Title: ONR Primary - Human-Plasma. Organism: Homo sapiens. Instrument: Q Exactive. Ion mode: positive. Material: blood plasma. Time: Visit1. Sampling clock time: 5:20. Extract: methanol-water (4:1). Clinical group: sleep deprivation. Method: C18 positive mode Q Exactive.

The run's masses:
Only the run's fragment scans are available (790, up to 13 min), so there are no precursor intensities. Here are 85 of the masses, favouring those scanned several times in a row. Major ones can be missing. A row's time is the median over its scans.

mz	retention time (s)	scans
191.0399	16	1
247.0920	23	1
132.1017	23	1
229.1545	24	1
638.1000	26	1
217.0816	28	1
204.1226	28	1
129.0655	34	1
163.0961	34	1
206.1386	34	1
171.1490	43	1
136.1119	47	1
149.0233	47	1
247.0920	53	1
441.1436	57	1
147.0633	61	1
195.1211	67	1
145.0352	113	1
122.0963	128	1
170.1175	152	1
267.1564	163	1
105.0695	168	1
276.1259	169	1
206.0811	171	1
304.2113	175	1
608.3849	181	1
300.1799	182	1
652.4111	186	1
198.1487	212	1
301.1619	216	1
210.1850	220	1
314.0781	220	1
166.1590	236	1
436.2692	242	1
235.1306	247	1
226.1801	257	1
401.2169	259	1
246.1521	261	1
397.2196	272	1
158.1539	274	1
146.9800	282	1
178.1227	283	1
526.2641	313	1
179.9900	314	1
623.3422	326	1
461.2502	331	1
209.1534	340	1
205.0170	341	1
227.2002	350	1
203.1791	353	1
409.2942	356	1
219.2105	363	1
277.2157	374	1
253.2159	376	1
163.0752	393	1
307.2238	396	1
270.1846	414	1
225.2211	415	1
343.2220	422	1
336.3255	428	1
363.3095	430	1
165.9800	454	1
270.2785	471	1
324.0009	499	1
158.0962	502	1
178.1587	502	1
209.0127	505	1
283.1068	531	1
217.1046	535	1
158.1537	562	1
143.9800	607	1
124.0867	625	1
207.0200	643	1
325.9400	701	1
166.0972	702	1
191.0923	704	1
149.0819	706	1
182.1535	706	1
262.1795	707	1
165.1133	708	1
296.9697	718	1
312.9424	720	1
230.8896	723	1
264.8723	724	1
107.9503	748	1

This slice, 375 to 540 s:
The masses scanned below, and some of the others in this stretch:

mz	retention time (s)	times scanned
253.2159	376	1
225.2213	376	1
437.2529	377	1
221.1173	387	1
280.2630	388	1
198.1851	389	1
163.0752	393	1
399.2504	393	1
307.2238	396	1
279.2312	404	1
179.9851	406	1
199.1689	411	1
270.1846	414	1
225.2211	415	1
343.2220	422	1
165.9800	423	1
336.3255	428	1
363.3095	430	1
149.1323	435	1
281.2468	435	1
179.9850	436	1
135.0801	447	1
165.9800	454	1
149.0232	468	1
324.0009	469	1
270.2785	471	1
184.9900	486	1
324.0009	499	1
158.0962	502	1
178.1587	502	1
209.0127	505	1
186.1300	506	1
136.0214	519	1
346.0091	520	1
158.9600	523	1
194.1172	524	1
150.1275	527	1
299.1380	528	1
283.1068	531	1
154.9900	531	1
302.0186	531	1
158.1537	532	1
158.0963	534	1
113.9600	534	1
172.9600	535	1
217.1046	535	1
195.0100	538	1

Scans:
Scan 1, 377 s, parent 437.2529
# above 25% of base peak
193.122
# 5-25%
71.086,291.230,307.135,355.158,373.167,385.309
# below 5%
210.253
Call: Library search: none. Candidate ion formulas, none certain: C24H37O7+, score 0.43. Small ions: 71.086 C5H11+.

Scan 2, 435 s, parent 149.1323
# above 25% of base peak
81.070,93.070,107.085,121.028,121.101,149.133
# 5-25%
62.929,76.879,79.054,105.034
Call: The ion is C11H17+. (p = 1.00).
Peak assignments:
m/z 79.054 C6H7+ (C5H10 lost)
m/z 81.070 C6H9+ (C5H8 lost)
m/z 93.070 C7H9+ (C4H8 lost)
m/z 107.085 C8H11+ (C3H6 lost)
m/z 121.101 C9H13+ (C2H4 lost)
m/z 149.133 precursor

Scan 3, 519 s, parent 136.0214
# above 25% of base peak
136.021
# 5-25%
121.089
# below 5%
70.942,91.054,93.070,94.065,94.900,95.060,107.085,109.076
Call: Tentative composition C7H6NS+.

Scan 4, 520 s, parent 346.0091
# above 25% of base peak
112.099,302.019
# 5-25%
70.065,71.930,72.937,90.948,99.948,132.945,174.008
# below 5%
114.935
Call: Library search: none. No formula scored well. Precursor loses CO2 to 302.019. Small ions: 70.065 C4H8N+. Often a marker: 70.065 (proline immonium); isomers are possible.

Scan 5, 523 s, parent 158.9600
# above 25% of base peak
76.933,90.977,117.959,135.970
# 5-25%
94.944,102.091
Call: Likely inorganic or metal-containing ion. (p = 0.80)

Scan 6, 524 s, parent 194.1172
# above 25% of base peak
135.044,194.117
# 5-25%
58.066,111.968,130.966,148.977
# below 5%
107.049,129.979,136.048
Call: Tentatively (4-carboxyphenyl)methyl-trimethylazanium, C[N+](C)(C)Cc1ccc(C(=O)O)cc1 (C11H16NO2, [M]+). (p = 0.53).
Peak assignments:
m/z 58.066 C3H8N+
m/z 107.049 C7H7O+ (C4H9NO lost)
m/z 135.044 C8H7O2+ (C3H9N lost)
m/z 194.117 precursor
Chance of each structure for C11H16NO2 [M]+:
(4-carboxyphenyl)methyl-trimethylazanium, C[N+](C)(C)Cc1ccc(C(=O)O)cc1 0.53
not listed 0.47

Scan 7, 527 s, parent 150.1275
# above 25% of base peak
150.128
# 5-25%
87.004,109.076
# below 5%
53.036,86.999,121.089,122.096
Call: Tentative composition C10H16N+. This scan alone may not settle the call.

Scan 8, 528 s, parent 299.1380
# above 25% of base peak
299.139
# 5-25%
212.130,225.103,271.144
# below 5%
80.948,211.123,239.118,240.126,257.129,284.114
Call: Tentative composition C17H19N2O3+. This scan alone may not settle the call. (p = 0.79).
Peak assignments:
m/z 211.123 C14H15N2+ (C3H4O3 lost)
m/z 212.130 C14H16N2+•
m/z 225.103 C14H13N2O+ (C3H6O2 lost)
m/z 239.118 C15H15N2O+ (C2H4O2 lost)
m/z 240.126 C15H16N2O+•
m/z 257.129 C15H17N2O2+ (C2H2O lost)
m/z 271.144 C16H19N2O2+ (CO lost)
m/z 299.139 precursor

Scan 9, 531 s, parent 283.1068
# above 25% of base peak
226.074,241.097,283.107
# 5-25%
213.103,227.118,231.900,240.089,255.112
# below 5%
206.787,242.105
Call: C16H15N2O3+; most likely C16H14N2O3 as [M+H]+. No structure assigned. This scan alone may not settle the call. (p = 0.71).
Peak assignments:
m/z 213.103 C13H13N2O+ (C3H2O2 lost)
m/z 226.074 C13H10N2O2+•
m/z 227.118 C14H15N2O+ (C2O2 lost)
m/z 240.089 C14H12N2O2+•
m/z 241.097 C14H13N2O2+ (C2H2O lost)
m/z 255.112 C15H15N2O2+ (CO lost)
m/z 283.107 precursor

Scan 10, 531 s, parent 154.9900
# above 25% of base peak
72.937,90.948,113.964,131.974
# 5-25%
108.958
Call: Likely inorganic or metal-containing ion. (p = 0.80)

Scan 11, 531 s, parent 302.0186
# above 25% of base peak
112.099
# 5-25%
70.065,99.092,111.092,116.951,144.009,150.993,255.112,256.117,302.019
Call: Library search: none. No formula scored well. Small ions: 99.092 C5H11N2+, 70.065 C4H8N+. Often a marker: 70.065 (proline immonium); isomers are possible.

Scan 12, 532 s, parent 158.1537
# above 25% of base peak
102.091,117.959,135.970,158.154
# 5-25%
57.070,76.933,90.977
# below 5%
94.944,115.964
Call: C9H20NO+; most likely C9H19NO as [M+H]+. No structure assigned.

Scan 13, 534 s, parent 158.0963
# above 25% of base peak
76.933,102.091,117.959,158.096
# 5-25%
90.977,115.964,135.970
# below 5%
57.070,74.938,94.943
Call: Likely inorganic or metal-containing ion. (p = 0.80)

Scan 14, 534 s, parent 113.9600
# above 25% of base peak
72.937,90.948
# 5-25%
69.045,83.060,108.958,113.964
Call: Likely inorganic or metal-containing ion. (p = 0.80)

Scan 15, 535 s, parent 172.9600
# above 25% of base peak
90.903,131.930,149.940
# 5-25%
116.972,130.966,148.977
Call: Likely inorganic or metal-containing ion. (p = 0.80)

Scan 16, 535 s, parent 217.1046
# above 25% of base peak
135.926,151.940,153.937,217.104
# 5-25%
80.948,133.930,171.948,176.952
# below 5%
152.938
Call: Likely inorganic or metal-containing ion. (p = 0.80)

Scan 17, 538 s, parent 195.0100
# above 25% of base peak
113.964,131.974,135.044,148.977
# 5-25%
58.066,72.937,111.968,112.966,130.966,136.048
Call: Likely inorganic or metal-containing ion. (p = 0.80)

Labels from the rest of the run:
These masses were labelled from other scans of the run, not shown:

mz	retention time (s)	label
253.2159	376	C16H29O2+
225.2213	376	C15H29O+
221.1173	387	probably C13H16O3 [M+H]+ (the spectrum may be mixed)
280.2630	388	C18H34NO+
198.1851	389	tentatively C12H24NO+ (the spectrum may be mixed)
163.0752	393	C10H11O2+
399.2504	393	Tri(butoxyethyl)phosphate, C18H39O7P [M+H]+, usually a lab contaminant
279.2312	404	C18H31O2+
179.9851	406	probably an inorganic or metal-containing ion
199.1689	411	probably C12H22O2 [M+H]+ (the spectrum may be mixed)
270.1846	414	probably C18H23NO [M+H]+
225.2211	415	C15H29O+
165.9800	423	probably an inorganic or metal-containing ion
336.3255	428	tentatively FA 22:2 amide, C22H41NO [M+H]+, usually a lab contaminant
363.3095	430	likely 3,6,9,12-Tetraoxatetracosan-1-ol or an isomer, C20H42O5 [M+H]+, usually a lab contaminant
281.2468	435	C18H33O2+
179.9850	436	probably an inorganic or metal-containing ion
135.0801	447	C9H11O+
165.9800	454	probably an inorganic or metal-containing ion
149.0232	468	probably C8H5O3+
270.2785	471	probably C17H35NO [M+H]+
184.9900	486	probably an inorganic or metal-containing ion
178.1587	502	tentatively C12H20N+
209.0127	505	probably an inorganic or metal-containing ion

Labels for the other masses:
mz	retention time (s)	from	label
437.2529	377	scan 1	no label
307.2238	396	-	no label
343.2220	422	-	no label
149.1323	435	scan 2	C11H17+
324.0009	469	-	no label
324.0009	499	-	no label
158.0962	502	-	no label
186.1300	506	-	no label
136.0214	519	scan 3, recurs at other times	tentatively C7H6NS+ (perhaps background, or a peak's tail)
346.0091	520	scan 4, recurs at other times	no label (perhaps background, or a peak's tail)
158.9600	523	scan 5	probably an inorganic or metal-containing ion
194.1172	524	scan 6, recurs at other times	tentatively (4-carboxyphenyl)methyl-trimethylazanium, C11H16NO2 [M]+, usually a lab contaminant (perhaps background, or a peak's tail)
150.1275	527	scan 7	tentatively C10H16N+
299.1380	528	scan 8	tentatively C17H19N2O3+
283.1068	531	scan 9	probably C16H14N2O3 [M+H]+
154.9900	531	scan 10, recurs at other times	probably an inorganic or metal-containing ion (perhaps background, or a peak's tail)
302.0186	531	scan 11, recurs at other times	no label (perhaps background, or a peak's tail)
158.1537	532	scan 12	probably C9H19NO [M+H]+
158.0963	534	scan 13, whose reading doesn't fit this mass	no label
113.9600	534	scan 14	probably an inorganic or metal-containing ion
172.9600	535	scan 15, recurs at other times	probably an inorganic or metal-containing ion (perhaps background, or a peak's tail)
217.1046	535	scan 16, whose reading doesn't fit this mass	no label
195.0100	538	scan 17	probably an inorganic or metal-containing ion